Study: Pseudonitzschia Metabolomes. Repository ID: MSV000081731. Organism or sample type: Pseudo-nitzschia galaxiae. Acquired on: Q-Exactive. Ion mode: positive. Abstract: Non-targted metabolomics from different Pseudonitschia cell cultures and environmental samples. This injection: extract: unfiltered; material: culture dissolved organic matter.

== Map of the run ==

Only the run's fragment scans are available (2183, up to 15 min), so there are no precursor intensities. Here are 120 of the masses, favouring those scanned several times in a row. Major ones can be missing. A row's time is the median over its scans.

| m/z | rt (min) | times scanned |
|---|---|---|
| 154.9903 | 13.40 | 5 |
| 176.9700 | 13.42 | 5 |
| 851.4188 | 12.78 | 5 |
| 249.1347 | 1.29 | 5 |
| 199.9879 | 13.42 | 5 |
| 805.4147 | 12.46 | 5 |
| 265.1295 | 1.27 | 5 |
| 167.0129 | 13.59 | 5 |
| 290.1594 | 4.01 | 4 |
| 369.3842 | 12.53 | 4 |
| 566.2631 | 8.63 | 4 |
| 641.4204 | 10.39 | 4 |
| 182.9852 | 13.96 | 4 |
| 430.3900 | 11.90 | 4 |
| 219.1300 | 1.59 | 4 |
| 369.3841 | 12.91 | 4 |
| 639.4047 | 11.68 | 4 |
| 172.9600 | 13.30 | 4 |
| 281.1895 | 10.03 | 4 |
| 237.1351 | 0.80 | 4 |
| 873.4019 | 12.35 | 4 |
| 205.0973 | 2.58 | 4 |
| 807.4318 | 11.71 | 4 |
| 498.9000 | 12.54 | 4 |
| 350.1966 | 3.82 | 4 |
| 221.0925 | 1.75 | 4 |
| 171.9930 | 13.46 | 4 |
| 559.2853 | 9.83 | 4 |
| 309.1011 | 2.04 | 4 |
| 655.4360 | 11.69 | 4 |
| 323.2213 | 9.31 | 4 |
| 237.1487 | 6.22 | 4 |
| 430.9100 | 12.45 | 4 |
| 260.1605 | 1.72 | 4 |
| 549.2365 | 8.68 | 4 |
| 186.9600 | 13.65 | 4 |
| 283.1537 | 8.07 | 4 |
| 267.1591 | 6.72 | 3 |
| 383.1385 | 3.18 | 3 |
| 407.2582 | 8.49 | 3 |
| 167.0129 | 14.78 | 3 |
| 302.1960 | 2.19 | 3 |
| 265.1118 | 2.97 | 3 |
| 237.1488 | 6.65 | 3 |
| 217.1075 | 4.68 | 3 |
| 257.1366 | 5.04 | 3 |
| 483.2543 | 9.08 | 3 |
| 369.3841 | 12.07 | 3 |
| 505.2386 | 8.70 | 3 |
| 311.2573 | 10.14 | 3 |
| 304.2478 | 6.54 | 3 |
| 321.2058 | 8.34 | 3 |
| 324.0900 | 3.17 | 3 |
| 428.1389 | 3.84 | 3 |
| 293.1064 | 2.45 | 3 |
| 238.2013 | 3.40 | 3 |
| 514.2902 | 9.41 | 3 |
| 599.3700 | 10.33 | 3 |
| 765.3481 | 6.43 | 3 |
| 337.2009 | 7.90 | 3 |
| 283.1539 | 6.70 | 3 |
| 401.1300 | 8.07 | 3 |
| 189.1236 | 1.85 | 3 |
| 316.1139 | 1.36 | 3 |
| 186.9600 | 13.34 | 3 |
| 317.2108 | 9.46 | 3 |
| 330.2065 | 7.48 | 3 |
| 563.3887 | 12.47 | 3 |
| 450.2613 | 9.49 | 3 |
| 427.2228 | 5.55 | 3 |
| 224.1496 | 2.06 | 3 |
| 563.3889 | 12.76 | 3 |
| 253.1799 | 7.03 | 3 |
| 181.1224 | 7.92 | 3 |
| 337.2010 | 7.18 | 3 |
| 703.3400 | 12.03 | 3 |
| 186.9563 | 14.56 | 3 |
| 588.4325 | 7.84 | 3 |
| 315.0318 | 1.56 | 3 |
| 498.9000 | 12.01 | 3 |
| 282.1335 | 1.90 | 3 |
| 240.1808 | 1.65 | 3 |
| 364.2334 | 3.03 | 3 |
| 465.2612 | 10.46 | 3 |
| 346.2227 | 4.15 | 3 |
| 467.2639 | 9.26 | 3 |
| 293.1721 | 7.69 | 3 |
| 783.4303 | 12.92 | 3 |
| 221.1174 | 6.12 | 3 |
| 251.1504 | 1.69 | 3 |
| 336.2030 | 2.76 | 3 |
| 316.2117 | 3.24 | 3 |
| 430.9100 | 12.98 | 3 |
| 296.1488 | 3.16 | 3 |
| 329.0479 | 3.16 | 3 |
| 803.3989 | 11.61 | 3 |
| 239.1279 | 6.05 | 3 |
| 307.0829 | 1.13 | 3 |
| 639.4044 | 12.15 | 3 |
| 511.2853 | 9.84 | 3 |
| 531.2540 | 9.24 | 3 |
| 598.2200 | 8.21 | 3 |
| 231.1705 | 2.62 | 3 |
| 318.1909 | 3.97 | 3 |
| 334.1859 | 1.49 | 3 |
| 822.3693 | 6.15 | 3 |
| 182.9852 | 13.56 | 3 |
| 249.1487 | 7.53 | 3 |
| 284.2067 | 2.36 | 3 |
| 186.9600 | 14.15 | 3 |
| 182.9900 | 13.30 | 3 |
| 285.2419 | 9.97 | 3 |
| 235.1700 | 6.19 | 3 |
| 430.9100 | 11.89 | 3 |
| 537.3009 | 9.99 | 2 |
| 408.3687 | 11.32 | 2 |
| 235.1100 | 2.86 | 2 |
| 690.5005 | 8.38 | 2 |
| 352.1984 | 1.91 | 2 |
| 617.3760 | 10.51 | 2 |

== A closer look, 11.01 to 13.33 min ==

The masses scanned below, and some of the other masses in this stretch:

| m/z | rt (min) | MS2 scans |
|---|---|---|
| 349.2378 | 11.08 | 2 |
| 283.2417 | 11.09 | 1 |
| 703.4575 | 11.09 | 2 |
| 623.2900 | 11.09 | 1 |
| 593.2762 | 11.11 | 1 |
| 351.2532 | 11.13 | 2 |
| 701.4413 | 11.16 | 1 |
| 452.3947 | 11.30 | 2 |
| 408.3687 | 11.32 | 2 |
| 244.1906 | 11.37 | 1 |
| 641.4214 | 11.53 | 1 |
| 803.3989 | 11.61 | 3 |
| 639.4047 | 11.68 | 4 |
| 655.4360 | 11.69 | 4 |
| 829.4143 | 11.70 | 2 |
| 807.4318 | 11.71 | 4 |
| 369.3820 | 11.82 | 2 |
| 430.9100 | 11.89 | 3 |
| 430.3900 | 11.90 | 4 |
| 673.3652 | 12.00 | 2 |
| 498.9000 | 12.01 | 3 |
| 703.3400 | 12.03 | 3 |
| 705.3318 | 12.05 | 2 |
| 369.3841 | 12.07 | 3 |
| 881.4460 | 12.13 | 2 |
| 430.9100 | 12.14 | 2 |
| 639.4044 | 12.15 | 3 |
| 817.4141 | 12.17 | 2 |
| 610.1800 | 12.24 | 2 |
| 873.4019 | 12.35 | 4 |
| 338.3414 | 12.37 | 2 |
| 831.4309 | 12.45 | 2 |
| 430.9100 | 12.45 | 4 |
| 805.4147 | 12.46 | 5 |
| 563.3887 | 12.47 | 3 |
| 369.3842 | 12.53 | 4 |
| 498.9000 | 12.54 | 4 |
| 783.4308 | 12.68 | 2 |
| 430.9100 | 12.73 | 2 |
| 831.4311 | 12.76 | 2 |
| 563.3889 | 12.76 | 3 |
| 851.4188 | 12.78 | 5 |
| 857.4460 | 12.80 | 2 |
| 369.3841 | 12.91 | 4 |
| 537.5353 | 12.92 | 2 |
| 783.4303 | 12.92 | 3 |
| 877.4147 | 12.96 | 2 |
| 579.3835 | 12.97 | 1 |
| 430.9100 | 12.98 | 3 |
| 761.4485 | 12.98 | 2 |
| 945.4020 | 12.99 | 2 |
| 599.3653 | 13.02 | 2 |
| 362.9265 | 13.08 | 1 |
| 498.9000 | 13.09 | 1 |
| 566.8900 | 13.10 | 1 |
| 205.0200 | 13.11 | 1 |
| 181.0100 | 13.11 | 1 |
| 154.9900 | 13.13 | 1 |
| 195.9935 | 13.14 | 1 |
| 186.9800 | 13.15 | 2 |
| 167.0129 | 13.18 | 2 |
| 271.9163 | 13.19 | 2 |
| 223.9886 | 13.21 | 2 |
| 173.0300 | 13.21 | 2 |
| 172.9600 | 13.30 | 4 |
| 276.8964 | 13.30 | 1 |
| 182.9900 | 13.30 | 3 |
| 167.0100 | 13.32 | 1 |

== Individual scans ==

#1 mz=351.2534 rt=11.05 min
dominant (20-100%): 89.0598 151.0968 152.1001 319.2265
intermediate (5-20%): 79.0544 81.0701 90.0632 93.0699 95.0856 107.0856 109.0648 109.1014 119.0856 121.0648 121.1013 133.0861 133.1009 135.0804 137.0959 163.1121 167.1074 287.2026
Ion C21H35O4+, likely [M+H]+ of C21H34O4; structure open.
Assigned peaks:
  79.0544 = C6H7+
  81.0701 = C6H9+
  93.0699 = C7H9+
  95.0856 = C7H11+
  107.0856 = C8H11+
  109.0648 = C7H9O+
  109.1014 = C8H13+
  119.0856 = C9H11+
  121.0648 = C8H9O+
  121.1013 = C9H13+
  133.1009 = C10H13+
  135.0804 = C9H11O+
  137.0959 = C9H13O+
  151.0968 = C6H15O4+
  163.1121 = C11H15O+ loss of C10H20O3
  167.1074 = C10H15O2+ loss of C11H20O2
  319.2265 = C20H31O3+ loss of CH4O

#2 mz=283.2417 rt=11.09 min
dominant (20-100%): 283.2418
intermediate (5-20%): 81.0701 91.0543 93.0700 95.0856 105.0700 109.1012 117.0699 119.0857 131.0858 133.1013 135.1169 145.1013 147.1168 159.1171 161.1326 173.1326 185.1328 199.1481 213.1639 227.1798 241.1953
Composition C21H31+; not identified further.
Chance of each structure for C21H34O2 [M+H-2H2O]+:
  C=CC1CCC2C3C(O)CC4CC(O)CCC4(C)C3CCC12C: 15%
  C=CC1CCC2C3CCC4CC(O)CCC4(C)C3CC(O)C12C: 9%
  something else: 76%
Assigned peaks:
  81.0701 = C6H9+
  91.0543 = C7H7+ loss of C14H24
  93.0700 = C7H9+ loss of C14H22
  95.0856 = C7H11+ loss of C14H20
  105.0700 = C8H9+ loss of C13H22
  109.1012 = C8H13+ loss of C13H18
  117.0699 = C9H9+ loss of C12H22
  119.0857 = C9H11+ loss of C12H20
  131.0858 = C10H11+ loss of C11H20
  133.1013 = C10H13+ loss of C11H18
  135.1169 = C10H15+ loss of C11H16
  145.1013 = C11H13+ loss of C10H18
  147.1168 = C11H15+ loss of C10H16
  159.1171 = C12H15+ loss of C9H16
  161.1326 = C12H17+ loss of C9H14
  173.1326 = C13H17+ loss of C8H14
  185.1328 = C14H17+ loss of C7H14
  199.1481 = C15H19+ loss of C6H12
  213.1639 = C16H21+ loss of C5H10
  227.1798 = C17H23+ loss of C4H8
  241.1953 = C18H25+ loss of C3H6
  283.2418 = C21H31+ (precursor)

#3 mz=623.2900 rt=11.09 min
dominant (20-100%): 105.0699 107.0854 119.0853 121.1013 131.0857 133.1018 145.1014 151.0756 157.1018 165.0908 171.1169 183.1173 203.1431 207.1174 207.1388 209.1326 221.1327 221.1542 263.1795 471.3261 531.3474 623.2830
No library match. Formula: undetermined. Small ions: 171.1169 C13H15+, 157.1018 C12H13+, 151.0756 C9H11O2+, 145.1014 C11H13+, 133.1018 C10H13+, 131.0857 C10H11+, 121.1013 C9H13+, 119.0853 C9H11+, 107.0854 C8H11+, 105.0699 C8H9+.

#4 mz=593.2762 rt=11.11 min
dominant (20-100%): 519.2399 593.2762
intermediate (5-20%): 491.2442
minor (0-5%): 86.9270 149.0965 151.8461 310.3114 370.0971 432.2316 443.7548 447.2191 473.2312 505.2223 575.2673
Ion C35H37N4O5+, likely [M+H]+ of C35H36N4O5; structure open. Class: Tetrapyrroles and derivatives.
Assigned peaks:
  432.2316 = C31H30NO+ loss of C4H7N3O4
  447.2191 = C29H27N4O+ loss of C6H10O4
  491.2442 = C31H31N4O2+ loss of C4H6O3
  505.2223 = C31H29N4O3+ loss of C4H8O2
  519.2399 = C32H31N4O3+ loss of C3H6O2
  593.2762 = C35H37N4O5+ (precursor)

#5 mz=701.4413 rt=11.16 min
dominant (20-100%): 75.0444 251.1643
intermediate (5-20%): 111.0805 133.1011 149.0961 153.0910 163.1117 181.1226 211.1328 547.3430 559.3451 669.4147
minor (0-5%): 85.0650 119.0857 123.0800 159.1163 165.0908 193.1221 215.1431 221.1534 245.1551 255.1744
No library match. Formula: undetermined. Small ions: 163.1117 C11H15O+, 149.0961 C10H13O+, 133.1011 C10H13+, 111.0805 C7H11O+, 75.0444 C3H7O2+.

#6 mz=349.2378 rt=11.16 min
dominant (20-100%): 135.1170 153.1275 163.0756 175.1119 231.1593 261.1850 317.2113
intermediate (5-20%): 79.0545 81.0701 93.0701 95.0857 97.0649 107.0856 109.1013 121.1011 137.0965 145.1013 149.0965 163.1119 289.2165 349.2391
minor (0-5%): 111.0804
Ion C21H33O4+, likely [M+H]+ of C21H32O4; structure open.
Assigned peaks:
  79.0545 = C6H7+
  81.0701 = C6H9+
  93.0701 = C7H9+
  95.0857 = C7H11+
  97.0649 = C6H9O+
  107.0856 = C8H11+
  109.1013 = C8H13+
  111.0804 = C7H11O+
  121.1011 = C9H13+
  135.1170 = C10H15+
  137.0965 = C9H13O+
  145.1013 = C11H13+
  149.0965 = C10H13O+
  153.1275 = C10H17O+ loss of C11H16O3
  163.0756 = C10H11O2+ loss of C11H22O2
  163.1119 = C11H15O+ loss of C10H18O3
  175.1119 = C12H15O+ loss of C9H18O3
  231.1593 = C12H23O4+ loss of C9H10
  261.1850 = C17H25O2+ loss of C4H8O2
  289.2165 = C19H29O2+ loss of C2H4O2
  317.2113 = C20H29O3+ loss of CH4O
  349.2391 = C21H33O4+ (precursor)

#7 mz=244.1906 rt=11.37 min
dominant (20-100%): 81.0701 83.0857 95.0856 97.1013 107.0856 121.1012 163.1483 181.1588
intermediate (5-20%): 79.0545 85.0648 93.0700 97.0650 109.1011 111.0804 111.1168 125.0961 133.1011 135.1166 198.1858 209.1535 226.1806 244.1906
Composition C13H26NO3+; not identified further.
Assigned peaks:
  79.0545 = C6H7+
  81.0701 = C6H9+ loss of C7H17NO3
  83.0857 = C6H11+ loss of C7H15NO3
  85.0648 = C5H9O+ loss of C8H17NO2
  93.0700 = C7H9+
  95.0856 = C7H11+ loss of C6H15NO3
  97.0650 = C6H9O+ loss of C7H17NO2
  97.1013 = C7H13+ loss of C6H13NO3
  107.0856 = C8H11+
  109.1011 = C8H13+ loss of C5H13NO3
  111.0804 = C7H11O+ loss of C6H15NO2
  111.1168 = C8H15+ loss of C5H11NO3
  121.1012 = C9H13+
  125.0961 = C8H13O+ loss of C5H13NO2
  133.1011 = C10H13+
  135.1166 = C10H15+
  163.1483 = C12H19+
  181.1588 = C12H21O+ loss of CH5NO2
  198.1858 = C12H24NO+ loss of CH2O2
  209.1535 = C13H21O2+ loss of H2O + NH3
  226.1806 = C13H24NO2+ loss of H2O
  244.1906 = C13H26NO3+ (precursor)

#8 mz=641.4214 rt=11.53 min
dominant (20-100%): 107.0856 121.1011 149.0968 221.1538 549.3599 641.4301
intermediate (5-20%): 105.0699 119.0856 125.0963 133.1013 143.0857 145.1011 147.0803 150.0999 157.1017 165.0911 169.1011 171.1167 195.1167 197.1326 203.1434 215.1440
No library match. Formula: undetermined. Small ions: 171.1167 C13H15+, 169.1011 C13H13+, 165.0911 C10H13O2+, 157.1017 C12H13+, 145.1011 C11H13+, 143.0857 C11H11+, 133.1013 C10H13+, 125.0963 C8H13O+, 121.1011 C9H13+, 119.0856 C9H11+, 107.0856 C8H11+, 105.0699 C8H9+.

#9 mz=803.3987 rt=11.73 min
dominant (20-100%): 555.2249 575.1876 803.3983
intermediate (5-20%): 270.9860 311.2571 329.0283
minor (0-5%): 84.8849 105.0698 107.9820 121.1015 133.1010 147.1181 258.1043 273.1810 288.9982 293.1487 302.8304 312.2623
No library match. Formula: undetermined. Small ions: 133.1010 C10H13+, 121.1015 C9H13+, 105.0698 C8H9+.

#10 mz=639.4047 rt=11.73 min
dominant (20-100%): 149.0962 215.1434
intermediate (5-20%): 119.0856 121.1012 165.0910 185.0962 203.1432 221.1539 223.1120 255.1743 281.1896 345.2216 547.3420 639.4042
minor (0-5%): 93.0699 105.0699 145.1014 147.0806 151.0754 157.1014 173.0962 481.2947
Tentative composition C42H55O5+.
Assigned peaks:
  105.0699 = C8H9+
  119.0856 = C9H11+
  121.1012 = C9H13+
  149.0962 = C10H13O+
  157.1014 = C12H13+
  165.0910 = C10H13O2+
  185.0962 = C13H13O+
  203.1432 = C14H19O+
  215.1434 = C15H19O+
  221.1539 = C14H21O2+
  223.1120 = C16H15O+
  255.1743 = C18H23O+
  281.1896 = C20H25O+
  345.2216 = C25H29O+
  481.2947 = C30H41O5+ loss of C12H14
  547.3420 = C35H47O5+ loss of C7H8
  639.4042 = C42H55O5+ (precursor)

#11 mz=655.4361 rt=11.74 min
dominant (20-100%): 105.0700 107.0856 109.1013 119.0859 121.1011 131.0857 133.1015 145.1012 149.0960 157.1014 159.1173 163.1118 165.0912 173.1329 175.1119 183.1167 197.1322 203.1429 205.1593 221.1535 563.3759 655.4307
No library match. Formula: undetermined. Small ions: 173.1329 C13H17+, 165.0912 C10H13O2+, 163.1118 C11H15O+, 159.1173 C12H15+, 157.1014 C12H13+, 149.0960 C10H13O+, 145.1012 C11H13+, 133.1015 C10H13+, 131.0857 C10H11+, 121.1011 C9H13+, 119.0859 C9H11+, 109.1013 C8H13+, 107.0856 C8H11+, 105.0700 C8H9+.

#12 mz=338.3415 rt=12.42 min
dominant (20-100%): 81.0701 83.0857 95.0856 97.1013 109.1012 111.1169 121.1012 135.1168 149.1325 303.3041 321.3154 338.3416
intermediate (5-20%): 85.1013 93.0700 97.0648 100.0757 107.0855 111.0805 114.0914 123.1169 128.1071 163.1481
Ion C22H44NO+, likely [M+H]+ of C22H43NO; structure open. Class: Fatty Acyls.
Assigned peaks:
  81.0701 = C6H9+
  83.0857 = C6H11+
  85.1013 = C6H13+
  93.0700 = C7H9+
  95.0856 = C7H11+
  97.0648 = C6H9O+
  97.1013 = C7H13+
  100.0757 = C5H10NO+
  107.0855 = C8H11+
  109.1012 = C8H13+
  111.0805 = C7H11O+
  111.1169 = C8H15+
  114.0914 = C6H12NO+
  121.1012 = C9H13+
  123.1169 = C9H15+
  128.1071 = C7H14NO+
  135.1168 = C10H15+
  149.1325 = C11H17+
  163.1481 = C12H19+
  303.3041 = C22H39+ loss of H2O + NH3
  321.3154 = C22H41O+ loss of NH3
  338.3416 = C22H44NO+ (precursor)

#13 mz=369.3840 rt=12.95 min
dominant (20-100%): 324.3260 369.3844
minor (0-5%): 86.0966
[M+H]+ of C23H48N2O; probably Stearamidopropyl dimethylamine, CCCCCCCCCCCCCCCCCC(=O)NCCCN(C)C or a near isomer. Class: Fatty Acyls.
Assigned peaks:
  324.3260 = C21H42NO+ loss of C2H7N
  369.3844 = C23H49N2O+ (precursor)

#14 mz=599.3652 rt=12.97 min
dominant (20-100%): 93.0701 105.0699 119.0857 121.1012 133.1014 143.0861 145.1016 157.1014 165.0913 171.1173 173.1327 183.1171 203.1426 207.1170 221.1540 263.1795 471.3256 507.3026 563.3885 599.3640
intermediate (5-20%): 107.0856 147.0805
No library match. Candidate ion formulas, none certain: C29H51N4O9+ 0.64; C39H52O3P+ 0.14. If right, neutral C29H50N4O9, [M+H]+. Under C29H51N4O9+: fragments: 507.3026 C22H43N4O9+, 263.1795 C20H23+, 221.1540 C14H21O2+, 207.1170 C16H15+, 203.1426 C14H19O+, 183.1171 C14H15+, 173.1327 C13H17+, 171.1173 C13H15+, 165.0913 C10H13O2+, 157.1014 C12H13+, 147.0805 C10H11O+, 145.1016 C11H13+, 143.0861 C11H11+, 133.1014 C10H13+, 121.1012 C9H13+, 119.0857 C9H11+, 107.0856 C8H11+, 105.0699 C8H9+, 93.0701 C7H9+.

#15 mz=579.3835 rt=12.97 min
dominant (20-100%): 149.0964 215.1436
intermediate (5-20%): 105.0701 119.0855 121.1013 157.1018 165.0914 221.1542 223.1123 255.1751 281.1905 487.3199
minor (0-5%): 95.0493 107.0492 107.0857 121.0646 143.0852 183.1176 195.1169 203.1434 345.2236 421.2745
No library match. Candidate ion formulas, none certain: C40H51O3+ 0.74. If right, neutral C40H50O3, [M+H]+. Under C40H51O3+: assigned ions: 487.3199 C33H43O3+, 281.1905 C20H25O+, 255.1751 C18H23O+, 223.1123 C16H15O+, 221.1542 C14H21O2+, 215.1436 C15H19O+, 165.0914 C10H13O2+, 157.1018 C12H13+, 149.0964 C10H13O+, 121.1013 C9H13+, 119.0855 C9H11+, 105.0701 C8H9+.

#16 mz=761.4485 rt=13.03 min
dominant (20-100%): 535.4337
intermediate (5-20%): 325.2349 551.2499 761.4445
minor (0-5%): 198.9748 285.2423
Likely the lipid SQDG 28:0 (C37H70O12S, [M+Na]+).
Assigned peaks:
  325.2349 = C17H34NaO4+
  535.4337 = C31H60NaO5+
  551.2499 = C23H44NaO11S+
  761.4445 = C37H70NaO12S+ (precursor)

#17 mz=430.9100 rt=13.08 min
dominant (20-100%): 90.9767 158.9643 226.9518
Reads as salt cluster ion.

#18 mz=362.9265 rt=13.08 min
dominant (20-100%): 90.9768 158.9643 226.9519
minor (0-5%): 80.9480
Reads as salt cluster ion.

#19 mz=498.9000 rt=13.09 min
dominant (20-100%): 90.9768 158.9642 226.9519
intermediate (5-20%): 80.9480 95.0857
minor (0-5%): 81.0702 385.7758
Reads as salt cluster ion.

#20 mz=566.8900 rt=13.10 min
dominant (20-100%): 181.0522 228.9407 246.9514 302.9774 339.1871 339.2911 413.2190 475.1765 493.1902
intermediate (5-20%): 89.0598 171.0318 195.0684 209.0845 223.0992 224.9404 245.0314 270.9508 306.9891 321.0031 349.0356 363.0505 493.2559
Reads as salt cluster ion. This scan alone may not settle the call.

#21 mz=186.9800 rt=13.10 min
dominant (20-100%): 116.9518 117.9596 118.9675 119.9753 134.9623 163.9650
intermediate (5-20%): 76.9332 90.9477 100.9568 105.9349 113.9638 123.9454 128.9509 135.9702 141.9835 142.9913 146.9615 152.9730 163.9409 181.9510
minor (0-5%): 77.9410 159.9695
Reads as inorganic or metal-containing ion.

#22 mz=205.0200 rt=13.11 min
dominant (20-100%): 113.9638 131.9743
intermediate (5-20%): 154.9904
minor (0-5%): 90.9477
Reads as inorganic or metal-containing ion.

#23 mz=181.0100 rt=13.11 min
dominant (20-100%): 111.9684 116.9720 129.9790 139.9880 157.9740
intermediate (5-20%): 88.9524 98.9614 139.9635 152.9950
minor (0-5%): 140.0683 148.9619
Reads as inorganic or metal-containing ion.

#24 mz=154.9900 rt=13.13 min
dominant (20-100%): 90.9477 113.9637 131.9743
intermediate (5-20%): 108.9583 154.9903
Reads as inorganic or metal-containing ion.

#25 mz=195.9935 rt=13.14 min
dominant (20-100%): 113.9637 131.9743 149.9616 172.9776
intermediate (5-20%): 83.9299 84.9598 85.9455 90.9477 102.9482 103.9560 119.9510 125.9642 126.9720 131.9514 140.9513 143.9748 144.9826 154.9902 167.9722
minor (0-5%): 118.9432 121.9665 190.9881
Reads as inorganic or metal-containing ion.

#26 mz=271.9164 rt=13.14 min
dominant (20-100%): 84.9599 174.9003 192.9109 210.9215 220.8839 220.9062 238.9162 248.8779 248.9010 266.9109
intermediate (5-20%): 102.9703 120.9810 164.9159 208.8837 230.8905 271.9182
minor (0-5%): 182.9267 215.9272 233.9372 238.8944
Reads as inorganic or metal-containing ion.

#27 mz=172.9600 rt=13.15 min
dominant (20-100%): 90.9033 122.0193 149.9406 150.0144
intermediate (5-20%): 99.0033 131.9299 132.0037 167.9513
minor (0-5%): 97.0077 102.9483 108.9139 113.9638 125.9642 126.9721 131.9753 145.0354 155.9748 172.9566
Reads as inorganic or metal-containing ion. This scan alone may not settle the call.

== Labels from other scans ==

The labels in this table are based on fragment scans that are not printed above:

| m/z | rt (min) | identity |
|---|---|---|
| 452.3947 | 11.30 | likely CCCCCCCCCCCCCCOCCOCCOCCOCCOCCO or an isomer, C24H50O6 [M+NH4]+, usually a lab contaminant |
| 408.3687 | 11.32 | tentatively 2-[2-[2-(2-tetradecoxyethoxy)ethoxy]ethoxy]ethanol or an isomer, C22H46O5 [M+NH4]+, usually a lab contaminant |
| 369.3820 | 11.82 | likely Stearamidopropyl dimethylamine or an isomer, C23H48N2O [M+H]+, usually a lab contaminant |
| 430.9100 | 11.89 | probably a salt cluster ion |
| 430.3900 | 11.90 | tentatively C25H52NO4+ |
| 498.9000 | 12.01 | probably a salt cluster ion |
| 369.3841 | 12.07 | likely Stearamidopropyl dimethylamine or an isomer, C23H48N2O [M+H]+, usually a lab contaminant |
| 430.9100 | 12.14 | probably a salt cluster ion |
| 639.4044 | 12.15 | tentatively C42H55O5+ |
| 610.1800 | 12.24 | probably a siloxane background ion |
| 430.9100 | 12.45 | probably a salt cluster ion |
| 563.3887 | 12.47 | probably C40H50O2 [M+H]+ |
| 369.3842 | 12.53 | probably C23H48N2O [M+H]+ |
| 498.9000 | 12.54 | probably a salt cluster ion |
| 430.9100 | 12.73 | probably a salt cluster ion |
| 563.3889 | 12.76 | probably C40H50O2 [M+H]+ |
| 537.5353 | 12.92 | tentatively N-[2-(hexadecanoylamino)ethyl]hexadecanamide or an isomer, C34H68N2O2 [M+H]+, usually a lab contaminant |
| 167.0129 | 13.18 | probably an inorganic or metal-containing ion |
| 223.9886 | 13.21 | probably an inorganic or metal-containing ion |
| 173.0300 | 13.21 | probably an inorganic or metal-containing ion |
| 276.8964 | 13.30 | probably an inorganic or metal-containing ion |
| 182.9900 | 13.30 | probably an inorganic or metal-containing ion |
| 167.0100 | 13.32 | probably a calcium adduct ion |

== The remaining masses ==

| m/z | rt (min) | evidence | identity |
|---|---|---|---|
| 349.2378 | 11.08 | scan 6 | probably C21H32O4 [M+H]+ |
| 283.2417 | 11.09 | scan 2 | C21H31+ |
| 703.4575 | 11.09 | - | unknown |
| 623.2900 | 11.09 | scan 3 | unknown |
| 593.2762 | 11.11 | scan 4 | probably C35H36N4O5 [M+H]+ |
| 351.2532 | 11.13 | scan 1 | probably C21H34O4 [M+H]+ |
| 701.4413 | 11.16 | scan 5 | unknown |
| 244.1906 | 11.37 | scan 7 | C13H26NO3+ |
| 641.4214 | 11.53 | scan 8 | unknown |
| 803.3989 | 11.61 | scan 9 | unknown |
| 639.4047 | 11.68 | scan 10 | tentatively C42H55O5+ |
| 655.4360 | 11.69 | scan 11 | unknown |
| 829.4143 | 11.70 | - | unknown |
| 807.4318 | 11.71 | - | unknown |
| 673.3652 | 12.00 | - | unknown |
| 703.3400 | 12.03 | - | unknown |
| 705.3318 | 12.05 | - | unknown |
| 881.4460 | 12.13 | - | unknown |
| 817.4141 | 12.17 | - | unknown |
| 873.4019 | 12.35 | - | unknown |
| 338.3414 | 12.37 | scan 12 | probably C22H43NO [M+H]+ |
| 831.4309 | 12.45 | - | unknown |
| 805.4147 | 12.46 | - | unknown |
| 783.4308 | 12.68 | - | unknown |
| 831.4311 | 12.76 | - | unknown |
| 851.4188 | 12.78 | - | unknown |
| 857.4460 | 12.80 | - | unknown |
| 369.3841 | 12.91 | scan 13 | likely Stearamidopropyl dimethylamine or an isomer, C23H48N2O [M+H]+, usually a lab contaminant |
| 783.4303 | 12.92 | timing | probably [M+2Na-H]+ of the molecule that gives 761.4485 (likely SQDG 28:0) |
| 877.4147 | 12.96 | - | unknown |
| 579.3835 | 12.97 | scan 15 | unknown |
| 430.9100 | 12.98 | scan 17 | probably a salt cluster ion |
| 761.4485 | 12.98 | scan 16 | likely SQDG 28:0, C37H70O12S [M+Na]+ |
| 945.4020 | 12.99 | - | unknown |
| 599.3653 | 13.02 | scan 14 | unknown |
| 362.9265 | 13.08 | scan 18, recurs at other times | probably a salt cluster ion (perhaps background, or a peak's tail) |
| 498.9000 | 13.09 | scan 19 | probably a salt cluster ion |
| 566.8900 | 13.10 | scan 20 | probably a salt cluster ion |
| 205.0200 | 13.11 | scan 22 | probably an inorganic or metal-containing ion |
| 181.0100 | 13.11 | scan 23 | probably an inorganic or metal-containing ion |
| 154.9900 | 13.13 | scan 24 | probably an inorganic or metal-containing ion |
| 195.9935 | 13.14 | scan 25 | probably an inorganic or metal-containing ion |
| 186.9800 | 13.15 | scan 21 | probably an inorganic or metal-containing ion |
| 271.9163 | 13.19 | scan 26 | probably an inorganic or metal-containing ion |
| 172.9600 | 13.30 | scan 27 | probably an inorganic or metal-containing ion |

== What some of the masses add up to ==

- At 12.98 min, 2 masses probably come from one molecule, likely SQDG 28:0 (C37H70O12S): 761.4485 [M+Na]+ and 783.4303 [M+2Na-H]+.